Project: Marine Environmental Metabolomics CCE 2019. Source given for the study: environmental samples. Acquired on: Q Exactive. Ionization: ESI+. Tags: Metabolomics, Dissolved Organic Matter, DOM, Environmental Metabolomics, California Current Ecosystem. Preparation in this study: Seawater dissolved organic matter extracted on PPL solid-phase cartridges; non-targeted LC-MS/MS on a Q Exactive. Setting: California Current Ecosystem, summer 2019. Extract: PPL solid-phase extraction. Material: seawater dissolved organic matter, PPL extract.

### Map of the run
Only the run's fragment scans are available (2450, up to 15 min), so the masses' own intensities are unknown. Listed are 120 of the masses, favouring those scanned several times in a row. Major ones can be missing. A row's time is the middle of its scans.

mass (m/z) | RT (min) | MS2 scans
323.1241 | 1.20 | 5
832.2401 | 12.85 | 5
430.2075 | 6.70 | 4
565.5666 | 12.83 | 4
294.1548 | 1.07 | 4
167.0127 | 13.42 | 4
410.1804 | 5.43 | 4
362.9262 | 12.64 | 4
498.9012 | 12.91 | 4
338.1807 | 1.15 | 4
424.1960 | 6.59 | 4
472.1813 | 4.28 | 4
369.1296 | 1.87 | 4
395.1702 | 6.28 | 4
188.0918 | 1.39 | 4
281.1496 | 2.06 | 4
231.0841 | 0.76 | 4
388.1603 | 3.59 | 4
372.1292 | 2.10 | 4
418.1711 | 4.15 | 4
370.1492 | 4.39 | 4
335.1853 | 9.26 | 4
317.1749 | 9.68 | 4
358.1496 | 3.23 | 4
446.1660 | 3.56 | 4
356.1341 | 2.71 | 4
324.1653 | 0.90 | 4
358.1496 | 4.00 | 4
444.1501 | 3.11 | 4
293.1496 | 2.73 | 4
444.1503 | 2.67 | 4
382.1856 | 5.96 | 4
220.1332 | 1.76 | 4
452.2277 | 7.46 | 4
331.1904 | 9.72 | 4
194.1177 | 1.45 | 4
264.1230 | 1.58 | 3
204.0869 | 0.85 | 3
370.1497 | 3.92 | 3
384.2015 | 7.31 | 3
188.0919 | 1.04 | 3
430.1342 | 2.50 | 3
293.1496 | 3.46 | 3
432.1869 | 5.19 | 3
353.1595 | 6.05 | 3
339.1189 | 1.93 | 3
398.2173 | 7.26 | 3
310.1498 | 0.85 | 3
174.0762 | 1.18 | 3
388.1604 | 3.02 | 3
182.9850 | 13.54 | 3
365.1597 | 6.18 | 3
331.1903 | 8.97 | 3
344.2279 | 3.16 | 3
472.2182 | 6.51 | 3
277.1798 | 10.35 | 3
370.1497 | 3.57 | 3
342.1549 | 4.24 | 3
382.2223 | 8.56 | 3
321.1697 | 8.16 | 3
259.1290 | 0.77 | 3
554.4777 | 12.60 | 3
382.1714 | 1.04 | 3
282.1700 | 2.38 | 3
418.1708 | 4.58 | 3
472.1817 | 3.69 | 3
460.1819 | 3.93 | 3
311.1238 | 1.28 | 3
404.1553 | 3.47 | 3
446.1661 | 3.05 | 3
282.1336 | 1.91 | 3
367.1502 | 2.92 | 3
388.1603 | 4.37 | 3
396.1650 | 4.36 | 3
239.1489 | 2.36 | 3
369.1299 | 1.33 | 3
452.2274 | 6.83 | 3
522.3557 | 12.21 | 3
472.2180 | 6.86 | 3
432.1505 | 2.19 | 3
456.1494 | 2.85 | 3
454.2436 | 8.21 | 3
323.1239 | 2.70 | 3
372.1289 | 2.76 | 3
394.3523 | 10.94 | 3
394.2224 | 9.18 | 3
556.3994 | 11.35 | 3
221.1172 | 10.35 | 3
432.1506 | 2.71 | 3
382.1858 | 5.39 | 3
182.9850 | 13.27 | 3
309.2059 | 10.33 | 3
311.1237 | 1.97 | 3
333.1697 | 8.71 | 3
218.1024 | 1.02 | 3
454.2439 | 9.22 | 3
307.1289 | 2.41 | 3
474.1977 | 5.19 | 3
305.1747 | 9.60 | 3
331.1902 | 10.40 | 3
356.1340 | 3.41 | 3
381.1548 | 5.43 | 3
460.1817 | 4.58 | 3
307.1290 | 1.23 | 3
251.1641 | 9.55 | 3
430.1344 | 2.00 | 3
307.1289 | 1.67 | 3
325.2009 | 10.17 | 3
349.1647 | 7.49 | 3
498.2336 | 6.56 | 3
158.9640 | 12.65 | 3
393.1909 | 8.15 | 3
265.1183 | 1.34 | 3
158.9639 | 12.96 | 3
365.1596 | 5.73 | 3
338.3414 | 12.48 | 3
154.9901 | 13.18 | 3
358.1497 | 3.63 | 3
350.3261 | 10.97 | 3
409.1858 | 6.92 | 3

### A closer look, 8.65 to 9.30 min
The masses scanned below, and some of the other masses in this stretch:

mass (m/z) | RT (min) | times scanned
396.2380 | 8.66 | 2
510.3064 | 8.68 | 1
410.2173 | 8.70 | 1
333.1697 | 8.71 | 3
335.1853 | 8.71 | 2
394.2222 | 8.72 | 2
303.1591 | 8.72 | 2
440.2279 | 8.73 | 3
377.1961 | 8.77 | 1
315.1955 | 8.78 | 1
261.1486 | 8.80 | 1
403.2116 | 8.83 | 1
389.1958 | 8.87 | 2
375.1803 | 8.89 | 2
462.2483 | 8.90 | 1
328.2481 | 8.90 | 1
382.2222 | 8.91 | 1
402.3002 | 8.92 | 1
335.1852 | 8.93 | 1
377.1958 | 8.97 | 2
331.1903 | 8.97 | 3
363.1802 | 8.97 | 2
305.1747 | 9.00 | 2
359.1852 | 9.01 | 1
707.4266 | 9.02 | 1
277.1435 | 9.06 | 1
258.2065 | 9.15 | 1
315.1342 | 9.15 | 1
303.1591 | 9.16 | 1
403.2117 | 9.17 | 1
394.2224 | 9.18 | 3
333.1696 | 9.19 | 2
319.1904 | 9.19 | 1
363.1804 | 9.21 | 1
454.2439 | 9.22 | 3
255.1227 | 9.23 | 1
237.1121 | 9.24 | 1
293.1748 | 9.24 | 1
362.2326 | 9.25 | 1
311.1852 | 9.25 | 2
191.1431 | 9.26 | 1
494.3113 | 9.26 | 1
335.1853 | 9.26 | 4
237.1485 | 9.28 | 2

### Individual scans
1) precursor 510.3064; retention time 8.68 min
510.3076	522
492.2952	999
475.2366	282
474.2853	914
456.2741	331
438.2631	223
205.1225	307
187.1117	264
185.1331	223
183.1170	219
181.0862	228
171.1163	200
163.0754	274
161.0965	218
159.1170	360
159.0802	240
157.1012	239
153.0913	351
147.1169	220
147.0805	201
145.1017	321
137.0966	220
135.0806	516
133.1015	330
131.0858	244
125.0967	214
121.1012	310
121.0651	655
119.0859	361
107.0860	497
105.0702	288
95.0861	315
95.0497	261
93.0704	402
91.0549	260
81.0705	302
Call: Likely formula C27H43NO8 ([M+H]+, ion C27H44NO8+). (p = 0.72).
Peak assignments: 81.0705 C6H9+; 91.0549 C7H7+; 93.0704 C7H9+; 95.0497 C6H7O+; 95.0861 C7H11+; 105.0702 C8H9+; 107.0860 C8H11+; 119.0859 C9H11+; 121.0651 C8H9O+; 121.1012 C9H13+; 125.0967 C8H13O+; 131.0858 C10H11+; 133.1015 C10H13+; 135.0806 C9H11O+; 137.0966 C9H13O+; 147.0805 C10H11O+; 147.1169 C11H15+; 153.0913 C9H13O2+; 157.1012 C12H13+; 159.0802 C11H11O+; 159.1170 C12H15+; 161.0965 C11H13O+; 163.0754 C10H11O2+; 181.0862 C10H13O3+; 183.1170 C14H15+; 185.1331 C14H17+; 187.1117 C13H15O+; 205.1225 C13H17O2+; 438.2631 C24H38O7+•; 456.2741 C24H40O8+•; 474.2853 C27H40NO6+ loss of 2 H2O; 510.3076 C27H44NO8+ (precursor)

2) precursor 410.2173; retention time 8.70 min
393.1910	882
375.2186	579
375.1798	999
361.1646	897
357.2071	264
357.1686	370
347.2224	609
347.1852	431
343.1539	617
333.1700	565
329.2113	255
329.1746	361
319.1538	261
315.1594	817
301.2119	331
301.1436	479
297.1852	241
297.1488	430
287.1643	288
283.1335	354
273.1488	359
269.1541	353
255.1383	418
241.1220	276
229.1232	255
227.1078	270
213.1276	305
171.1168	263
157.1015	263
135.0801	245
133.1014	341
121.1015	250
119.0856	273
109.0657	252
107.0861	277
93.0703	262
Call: Likely formula C21H28O7 ([M+NH4]+, ion C21H32NO7+). (p = 0.96).
Peak assignments: 93.0703 C7H9+; 107.0861 C8H11+; 109.0657 C7H9O+; 119.0856 C9H11+; 121.1015 C9H13+; 133.1014 C10H13+; 135.0801 C9H11O+; 157.1015 C12H13+; 171.1168 C13H15+; 213.1276 C15H17O+; 229.1232 C15H17O2+; 269.1541 C18H21O2+; 273.1488 C17H21O3+; 283.1335 C18H19O3+; 287.1643 C18H23O3+; 297.1488 C19H21O3+; 297.1852 C20H25O2+; 301.1436 C18H21O4+; 315.1594 C19H23O4+; 333.1700 C19H25O5+ loss of C2H7NO2; 343.1539 C20H23O5+; 347.1852 C20H27O5+ loss of CH5NO2; 361.1646 C20H25O6+; 393.1910 C21H29O7+ loss of NH3

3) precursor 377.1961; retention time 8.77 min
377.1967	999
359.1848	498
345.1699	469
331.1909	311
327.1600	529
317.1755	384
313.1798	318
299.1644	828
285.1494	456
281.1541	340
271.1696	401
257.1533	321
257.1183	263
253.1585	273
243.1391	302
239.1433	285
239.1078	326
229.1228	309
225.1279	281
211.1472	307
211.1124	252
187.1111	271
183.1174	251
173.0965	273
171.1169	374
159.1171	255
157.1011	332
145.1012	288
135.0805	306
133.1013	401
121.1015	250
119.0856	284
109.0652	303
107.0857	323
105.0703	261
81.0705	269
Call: Likely formula C21H28O6 ([M+H]+, ion C21H29O6+). (p = 0.87). Likely class: Prenol lipids.
Peak assignments: 81.0705 C6H9+; 105.0703 C8H9+; 107.0857 C8H11+; 109.0652 C7H9O+; 119.0856 C9H11+; 121.1015 C9H13+; 133.1013 C10H13+; 135.0805 C9H11O+; 157.1011 C12H13+; 159.1171 C12H15+; 171.1169 C13H15+; 183.1174 C14H15+; 211.1124 C15H15O+; 225.1279 C16H17O+; 229.1228 C15H17O2+; 239.1433 C17H19O+; 243.1391 C16H19O2+; 257.1183 C16H17O3+; 271.1696 C18H23O2+; 281.1541 C19H21O2+; 285.1494 C18H21O3+ loss of C3H8O3; 299.1644 C19H23O3+ loss of C2H6O3; 313.1798 C20H25O3+ loss of CH2O2 + H2O; 317.1755 C19H25O4+ loss of C2H4O2; 327.1600 C20H23O4+; 331.1909 C20H27O4+ loss of CH2O2; 345.1699 C20H25O5+ loss of CH4O; 377.1967 C21H29O6+ (precursor)

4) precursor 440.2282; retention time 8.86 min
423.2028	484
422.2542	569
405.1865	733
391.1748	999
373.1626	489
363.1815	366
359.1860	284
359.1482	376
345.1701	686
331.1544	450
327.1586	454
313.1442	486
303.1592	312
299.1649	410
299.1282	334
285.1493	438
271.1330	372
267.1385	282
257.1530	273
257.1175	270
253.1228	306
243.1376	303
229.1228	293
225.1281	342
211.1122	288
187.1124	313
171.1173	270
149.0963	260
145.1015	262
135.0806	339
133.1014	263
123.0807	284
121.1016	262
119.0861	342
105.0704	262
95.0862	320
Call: Likely formula C22H30O8 ([M+NH4]+, ion C22H34NO8+). (p = 0.95).
Peak assignments: 95.0862 C7H11+; 105.0704 C8H9+; 119.0861 C9H11+; 121.1016 C9H13+; 123.0807 C8H11O+; 133.1014 C10H13+; 135.0806 C9H11O+; 149.0963 C10H13O+; 171.1173 C13H15+; 187.1124 C13H15O+; 211.1122 C15H15O+; 225.1281 C16H17O+; 229.1228 C15H17O2+; 299.1649 C19H23O3+; 303.1592 C18H23O4+; 313.1442 C19H21O4+; 331.1544 C19H23O5+; 345.1701 C20H25O5+; 359.1860 C21H27O5+; 363.1815 C20H27O6+ loss of C2H7NO2; 423.2028 C22H31O8+ loss of NH3

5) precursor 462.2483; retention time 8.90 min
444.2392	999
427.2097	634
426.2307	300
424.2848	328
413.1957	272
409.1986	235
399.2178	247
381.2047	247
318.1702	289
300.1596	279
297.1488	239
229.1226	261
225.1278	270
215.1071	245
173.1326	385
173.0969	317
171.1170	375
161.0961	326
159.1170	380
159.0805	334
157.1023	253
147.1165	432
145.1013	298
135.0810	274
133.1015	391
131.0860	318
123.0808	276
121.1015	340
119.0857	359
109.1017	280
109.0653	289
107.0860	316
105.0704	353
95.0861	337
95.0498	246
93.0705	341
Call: Composition C25H36NO7+; not identified further. (p = 0.91).
Peak assignments: 93.0705 C7H9+; 95.0498 C6H7O+; 95.0861 C7H11+; 105.0704 C8H9+; 107.0860 C8H11+; 109.0653 C7H9O+; 109.1017 C8H13+; 119.0857 C9H11+; 121.1015 C9H13+; 123.0808 C8H11O+; 131.0860 C10H11+; 133.1015 C10H13+; 135.0810 C9H11O+; 147.1165 C11H15+; 157.1023 C12H13+; 159.0805 C11H11O+; 159.1170 C12H15+; 161.0961 C11H13O+; 171.1170 C13H15+; 173.1326 C13H17+; 215.1071 C14H15O2+; 225.1278 C16H17O+; 229.1226 C15H17O2+; 297.1488 C19H21O3+; 300.1596 C18H22NO3+; 318.1702 C18H24NO4+; 399.2178 C24H31O5+ loss of CH5NO2; 413.1957 C24H29O6+; 426.2307 C25H32NO5+ loss of 2 H2O; 444.2392 C25H34NO6+ loss of H2O

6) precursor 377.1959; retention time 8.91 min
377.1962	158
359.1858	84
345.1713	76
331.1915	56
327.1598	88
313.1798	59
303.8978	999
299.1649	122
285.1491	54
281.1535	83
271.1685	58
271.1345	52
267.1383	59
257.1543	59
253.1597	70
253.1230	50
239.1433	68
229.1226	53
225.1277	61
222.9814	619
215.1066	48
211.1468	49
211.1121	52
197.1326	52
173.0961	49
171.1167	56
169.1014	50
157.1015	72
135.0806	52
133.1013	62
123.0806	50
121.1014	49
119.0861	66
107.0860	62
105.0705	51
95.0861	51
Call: Likely formula C21H28O6 ([M+H]+, ion C21H29O6+). Much of the strong signal is not assigned to this ion.

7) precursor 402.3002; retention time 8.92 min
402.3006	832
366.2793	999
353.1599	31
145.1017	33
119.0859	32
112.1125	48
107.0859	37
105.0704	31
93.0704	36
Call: Composition C25H40NO3+; not identified further. (p = 0.99).
Peak assignments: 112.1125 C7H14N+; 366.2793 C25H36NO+ loss of 2 H2O; 402.3006 C25H40NO3+ (precursor)

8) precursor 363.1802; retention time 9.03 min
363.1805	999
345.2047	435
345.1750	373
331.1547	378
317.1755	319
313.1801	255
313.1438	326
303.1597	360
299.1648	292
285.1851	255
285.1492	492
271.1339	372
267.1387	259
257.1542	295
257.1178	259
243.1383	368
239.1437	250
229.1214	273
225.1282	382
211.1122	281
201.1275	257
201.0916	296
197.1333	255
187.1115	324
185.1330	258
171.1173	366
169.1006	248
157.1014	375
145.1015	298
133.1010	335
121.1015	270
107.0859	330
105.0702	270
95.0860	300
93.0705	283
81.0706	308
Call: Likely formula C20H26O6 ([M+H]+, ion C20H27O6+). (p = 0.87).
Peak assignments: 81.0706 C6H9+; 93.0705 C7H9+; 95.0860 C7H11+; 105.0702 C8H9+; 107.0859 C8H11+; 121.1015 C9H13+; 133.1010 C10H13+; 157.1014 C12H13+; 171.1173 C13H15+; 185.1330 C14H17+; 187.1115 C13H15O+; 197.1333 C15H17+; 201.0916 C13H13O2+; 201.1275 C14H17O+; 211.1122 C15H15O+; 225.1282 C16H17O+; 239.1437 C17H19O+; 243.1383 C16H19O2+; 257.1178 C16H17O3+; 257.1542 C17H21O2+; 267.1387 C18H19O2+; 271.1339 C17H19O3+ loss of C3H8O3; 285.1492 C18H21O3+ loss of C2H6O3; 285.1851 C19H25O2+ loss of CH2O4; 299.1648 C19H23O3+ loss of CH2O2 + H2O; 303.1597 C18H23O4+ loss of C2H4O2; 313.1438 C19H21O4+; 317.1755 C19H25O4+ loss of CH2O2; 331.1547 C19H23O5+ loss of CH4O; 363.1805 C20H27O6+ (precursor)

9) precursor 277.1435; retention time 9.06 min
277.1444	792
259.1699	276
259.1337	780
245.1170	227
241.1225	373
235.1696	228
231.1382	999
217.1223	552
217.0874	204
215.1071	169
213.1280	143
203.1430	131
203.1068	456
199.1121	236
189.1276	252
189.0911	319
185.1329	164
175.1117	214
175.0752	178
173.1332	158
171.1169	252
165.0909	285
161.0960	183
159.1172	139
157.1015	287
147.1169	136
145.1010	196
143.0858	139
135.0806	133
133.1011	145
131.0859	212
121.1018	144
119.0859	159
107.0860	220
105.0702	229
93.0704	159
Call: Level 3: related to the [M+H]+ ion of Terrecyclic Acid, C=C1C(=O)CC2C3CCC(C(=O)O)C12CC3(C)C, with +CO (+27.9949 Da). (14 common, 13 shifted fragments) Formula C16H20O4, [M+H]+. Treat the relationship as a lead only.
Peak assignments: 93.0704 C7H9+; 105.0702 C8H9+; 107.0860 C8H11+; 119.0859 C9H11+; 121.1018 C9H13+; 131.0859 C10H11+; 133.1011 C10H13+; 135.0806 C9H11O+; 143.0858 C11H11+; 147.1169 C11H15+; 157.1015 C12H13+; 159.1172 C12H15+; 161.0960 C11H13O+; 165.0909 C10H13O2+; 171.1169 C13H15+; 175.0752 C11H11O2+; 175.1117 C12H15O+; 185.1329 C14H17+ loss of C2H4O4; 189.0911 C12H13O2+ loss of C4H8O2; 189.1276 C13H17O+ loss of C3H4O3; 199.1121 C14H15O+ loss of C2H6O3; 203.1068 C13H15O2+ loss of C3H6O2; 203.1430 C14H19O+ loss of C2H2O3; 213.1280 C15H17O+ loss of CH2O2 + H2O; 217.1223 C14H17O2+ loss of C2H4O2; 231.1382 C15H19O2+ loss of CH2O2; 241.1225 C16H17O2+ loss of 2 H2O; 259.1337 C16H19O3+ loss of H2O; 277.1444 C16H21O4+ (precursor)

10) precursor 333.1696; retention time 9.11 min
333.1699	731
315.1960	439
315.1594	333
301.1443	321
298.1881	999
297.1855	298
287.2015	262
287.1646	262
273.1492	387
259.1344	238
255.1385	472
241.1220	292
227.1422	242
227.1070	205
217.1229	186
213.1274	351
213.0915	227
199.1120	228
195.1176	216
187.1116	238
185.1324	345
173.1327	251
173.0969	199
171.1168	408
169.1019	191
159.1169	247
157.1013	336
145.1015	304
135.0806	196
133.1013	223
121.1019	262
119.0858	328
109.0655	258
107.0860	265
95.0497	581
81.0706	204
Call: Composition C19H25O5+; not identified further. (p = 1.00).
Peak assignments: 81.0706 C6H9+; 95.0497 C6H7O+; 107.0860 C8H11+; 109.0655 C7H9O+; 119.0858 C9H11+; 121.1019 C9H13+; 133.1013 C10H13+; 135.0806 C9H11O+; 157.1013 C12H13+; 159.1169 C12H15+; 169.1019 C13H13+; 171.1168 C13H15+; 173.1327 C13H17+; 185.1324 C14H17+; 187.1116 C13H15O+; 195.1176 C15H15+; 199.1120 C14H15O+; 213.0915 C14H13O2+; 213.1274 C15H17O+; 217.1229 C14H17O2+; 227.1070 C15H15O2+; 255.1385 C17H19O2+ loss of C2H6O3; 259.1344 C16H19O3+ loss of C3H6O2; 273.1492 C17H21O3+ loss of C2H4O2; 287.1646 C18H23O3+ loss of CH2O2; 301.1443 C18H21O4+ loss of CH4O; 315.1594 C19H23O4+ loss of H2O; 333.1699 C19H25O5+ (precursor)

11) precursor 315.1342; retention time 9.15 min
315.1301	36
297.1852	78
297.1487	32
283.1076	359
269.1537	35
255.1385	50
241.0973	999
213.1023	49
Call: Likely formula C17H18N2O4 ([M+H]+, ion C17H19N2O4+). (p = 0.92).
Peak assignments: 213.1023 C13H13N2O+; 241.0973 C14H13N2O2+ loss of C3H6O2; 283.1076 C16H15N2O3+ loss of CH4O

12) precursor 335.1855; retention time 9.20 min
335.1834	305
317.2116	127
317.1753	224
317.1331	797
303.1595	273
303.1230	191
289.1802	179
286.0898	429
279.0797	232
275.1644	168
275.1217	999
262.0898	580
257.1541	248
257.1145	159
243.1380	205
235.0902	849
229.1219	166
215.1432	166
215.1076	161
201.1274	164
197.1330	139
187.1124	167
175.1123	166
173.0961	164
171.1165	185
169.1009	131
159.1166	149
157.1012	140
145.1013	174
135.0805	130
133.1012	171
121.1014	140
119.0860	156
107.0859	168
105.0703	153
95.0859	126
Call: Ion formula probably C19H27O5+. (p = 0.75).
Peak assignments: 95.0859 C7H11+; 105.0703 C8H9+; 107.0859 C8H11+; 119.0860 C9H11+; 121.1014 C9H13+; 133.1012 C10H13+; 135.0805 C9H11O+; 157.1012 C12H13+; 159.1166 C12H15+; 169.1009 C13H13+; 171.1165 C13H15+; 175.1123 C12H15O+; 187.1124 C13H15O+; 197.1330 C15H17+; 201.1274 C14H17O+; 215.1076 C14H15O2+; 215.1432 C15H19O+; 243.1380 C16H19O2+ loss of C3H8O3; 257.1541 C17H21O2+ loss of C2H6O3; 275.1644 C17H23O3+ loss of C2H4O2; 289.1802 C18H25O3+ loss of CH2O2; 303.1595 C18H23O4+ loss of CH4O; 317.1753 C19H25O4+ loss of H2O; 335.1834 C19H27O5+ (precursor)

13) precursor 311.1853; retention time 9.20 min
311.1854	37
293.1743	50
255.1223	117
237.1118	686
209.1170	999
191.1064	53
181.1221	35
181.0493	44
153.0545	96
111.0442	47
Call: Likely formula C17H26O5 ([M+H]+, ion C17H27O5+). A better scan would help confirm this. (p = 0.82).
Peak assignments: 111.0442 C6H7O2+; 153.0545 C8H9O3+; 181.0493 C9H9O4+; 191.1064 C12H15O2+; 209.1170 C12H17O3+; 311.1854 C17H27O5+ (precursor)

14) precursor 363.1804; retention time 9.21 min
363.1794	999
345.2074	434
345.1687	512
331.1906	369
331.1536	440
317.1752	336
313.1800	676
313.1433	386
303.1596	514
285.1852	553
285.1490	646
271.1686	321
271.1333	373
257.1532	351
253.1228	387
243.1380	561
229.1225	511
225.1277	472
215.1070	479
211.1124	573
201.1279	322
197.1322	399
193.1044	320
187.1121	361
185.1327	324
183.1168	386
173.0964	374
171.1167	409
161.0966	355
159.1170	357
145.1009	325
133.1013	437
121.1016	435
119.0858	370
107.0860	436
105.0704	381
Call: Likely formula C20H26O6 ([M+H]+, ion C20H27O6+). (p = 0.83).
Peak assignments: 105.0704 C8H9+; 107.0860 C8H11+; 119.0858 C9H11+; 121.1016 C9H13+; 133.1013 C10H13+; 159.1170 C12H15+; 161.0966 C11H13O+; 171.1167 C13H15+; 183.1168 C14H15+; 185.1327 C14H17+; 187.1121 C13H15O+; 197.1322 C15H17+; 201.1279 C14H17O+; 211.1124 C15H15O+; 215.1070 C14H15O2+; 225.1277 C16H17O+; 229.1225 C15H17O2+; 243.1380 C16H19O2+; 253.1228 C17H17O2+; 271.1333 C17H19O3+ loss of C3H8O3; 285.1490 C18H21O3+ loss of C2H6O3; 285.1852 C19H25O2+ loss of CH2O4; 303.1596 C18H23O4+ loss of C2H4O2; 313.1433 C19H21O4+; 317.1752 C19H25O4+ loss of CH2O2; 363.1794 C20H27O6+ (precursor)

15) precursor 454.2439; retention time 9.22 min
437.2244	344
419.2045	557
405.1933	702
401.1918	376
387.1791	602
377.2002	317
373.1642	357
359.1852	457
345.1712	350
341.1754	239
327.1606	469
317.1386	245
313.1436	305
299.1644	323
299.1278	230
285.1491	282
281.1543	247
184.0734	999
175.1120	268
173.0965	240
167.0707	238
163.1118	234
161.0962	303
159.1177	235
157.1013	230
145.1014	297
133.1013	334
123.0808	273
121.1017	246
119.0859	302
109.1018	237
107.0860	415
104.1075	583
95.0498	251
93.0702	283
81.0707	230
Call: By mass alone: 159.1177 C12H15+, 157.1013 C12H13+, 133.1013 C10H13+, 123.0808 C8H11O+, 121.1017 C9H13+, 119.0859 C9H11+, 109.1018 C8H13+, 107.0860 C8H11+, 104.1075 C5H14NO+, 95.0498 C6H7O+, 93.0702 C7H9+, 81.0707 C6H9+.

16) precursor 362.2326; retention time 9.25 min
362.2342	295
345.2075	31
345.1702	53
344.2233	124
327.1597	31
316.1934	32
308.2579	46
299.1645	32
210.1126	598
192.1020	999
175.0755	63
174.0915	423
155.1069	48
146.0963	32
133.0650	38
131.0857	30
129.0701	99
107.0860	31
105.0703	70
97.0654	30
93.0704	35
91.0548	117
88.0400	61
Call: Composition C21H32NO4+; not identified further. (p = 0.99).
Peak assignments: 88.0400 C3H6NO2+; 91.0548 C7H7+; 105.0703 C8H9+; 129.0701 C10H9+; 155.1069 C9H15O2+; 174.0915 C11H12NO+; 175.0755 C11H11O2+; 192.1020 C11H14NO2+; 210.1126 C11H16NO3+; 344.2233 C21H30NO3+ loss of H2O; 362.2342 C21H32NO4+ (precursor)

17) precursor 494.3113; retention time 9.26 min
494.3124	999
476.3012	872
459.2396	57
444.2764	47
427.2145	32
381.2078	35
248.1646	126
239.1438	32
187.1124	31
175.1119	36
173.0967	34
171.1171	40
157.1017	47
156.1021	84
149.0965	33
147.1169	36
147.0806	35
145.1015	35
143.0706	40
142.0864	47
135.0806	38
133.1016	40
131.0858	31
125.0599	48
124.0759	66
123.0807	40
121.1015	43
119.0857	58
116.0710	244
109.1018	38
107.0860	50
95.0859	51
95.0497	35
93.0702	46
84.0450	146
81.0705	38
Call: Composition C27H44NO7+; not identified further. (p = 1.00).
Peak assignments: 81.0705 C6H9+; 84.0450 C4H6NO+; 93.0702 C7H9+; 95.0497 C6H7O+; 95.0859 C7H11+; 107.0860 C8H11+; 109.1018 C8H13+; 116.0710 C5H10NO2+; 119.0857 C9H11+; 121.1015 C9H13+; 123.0807 C8H11O+; 124.0759 C7H10NO+; 125.0599 C7H9O2+; 133.1016 C10H13+; 135.0806 C9H11O+; 142.0864 C7H12NO2+; 143.0706 C7H11O3+; 147.1169 C11H15+; 156.1021 C8H14NO2+; 157.1017 C12H13+; 171.1171 C13H15+; 175.1119 C12H15O+; 248.1646 C15H22NO2+; 381.2078 C24H29O4+; 444.2764 C26H38NO5+; 476.3012 C27H42NO6+ loss of H2O; 494.3124 C27H44NO7+ (precursor)

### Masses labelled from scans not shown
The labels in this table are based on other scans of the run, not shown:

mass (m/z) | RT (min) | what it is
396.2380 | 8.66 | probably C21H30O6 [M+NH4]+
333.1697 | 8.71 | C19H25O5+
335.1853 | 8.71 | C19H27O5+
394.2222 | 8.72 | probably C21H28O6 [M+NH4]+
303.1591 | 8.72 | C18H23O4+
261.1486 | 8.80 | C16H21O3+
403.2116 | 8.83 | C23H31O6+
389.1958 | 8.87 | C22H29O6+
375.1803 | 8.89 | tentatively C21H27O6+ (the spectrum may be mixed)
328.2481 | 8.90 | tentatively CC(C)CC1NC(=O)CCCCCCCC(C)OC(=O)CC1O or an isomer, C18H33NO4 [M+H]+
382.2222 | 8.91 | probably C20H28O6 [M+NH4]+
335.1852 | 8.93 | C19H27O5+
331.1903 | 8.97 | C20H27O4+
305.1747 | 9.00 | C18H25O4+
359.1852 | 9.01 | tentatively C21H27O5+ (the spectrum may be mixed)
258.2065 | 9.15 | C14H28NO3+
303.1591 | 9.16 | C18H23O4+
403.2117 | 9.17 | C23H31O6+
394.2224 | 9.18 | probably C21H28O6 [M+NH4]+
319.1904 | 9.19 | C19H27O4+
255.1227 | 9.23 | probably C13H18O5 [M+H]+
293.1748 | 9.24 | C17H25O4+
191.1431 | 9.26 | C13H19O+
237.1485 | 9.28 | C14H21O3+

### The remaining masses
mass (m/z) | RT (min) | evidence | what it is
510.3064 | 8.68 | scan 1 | probably C27H43NO8 [M+H]+
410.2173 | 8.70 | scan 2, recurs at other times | probably C21H28O7 [M+NH4]+ (perhaps background, or a peak's tail)
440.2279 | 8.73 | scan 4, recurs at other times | probably C22H30O8 [M+NH4]+ (perhaps background, or a peak's tail)
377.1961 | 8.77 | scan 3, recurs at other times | probably C21H28O6 [M+H]+ (perhaps background, or a peak's tail)
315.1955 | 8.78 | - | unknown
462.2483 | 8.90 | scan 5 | C25H36NO7+
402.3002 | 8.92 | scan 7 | C25H40NO3+
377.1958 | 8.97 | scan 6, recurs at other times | probably C21H28O6 [M+H]+ (the spectrum may be mixed) (perhaps background, or a peak's tail)
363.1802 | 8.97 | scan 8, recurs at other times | probably C20H26O6 [M+H]+ (perhaps background, or a peak's tail)
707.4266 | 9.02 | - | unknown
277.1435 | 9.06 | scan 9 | probably C16H20O4 [M+H]+
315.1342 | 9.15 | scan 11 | probably C17H18N2O4 [M+H]+
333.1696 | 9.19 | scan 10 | C19H25O5+
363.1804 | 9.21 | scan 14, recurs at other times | probably C20H26O6 [M+H]+ (perhaps background, or a peak's tail)
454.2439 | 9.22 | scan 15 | unknown
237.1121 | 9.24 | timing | probably [M+H-H2O]+ of the molecule that gives 255.1227 (C13H18O5)
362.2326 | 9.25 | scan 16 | C21H32NO4+
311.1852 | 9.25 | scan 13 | probably C17H26O5 [M+H]+
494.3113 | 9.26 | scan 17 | C27H44NO7+
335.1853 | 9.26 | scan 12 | tentatively C19H27O5+

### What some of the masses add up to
- At 9.23 min, 2 masses probably come from one molecule, C13H18O5: 255.1227 [M+H]+ and 237.1121 [M+H-H2O]+.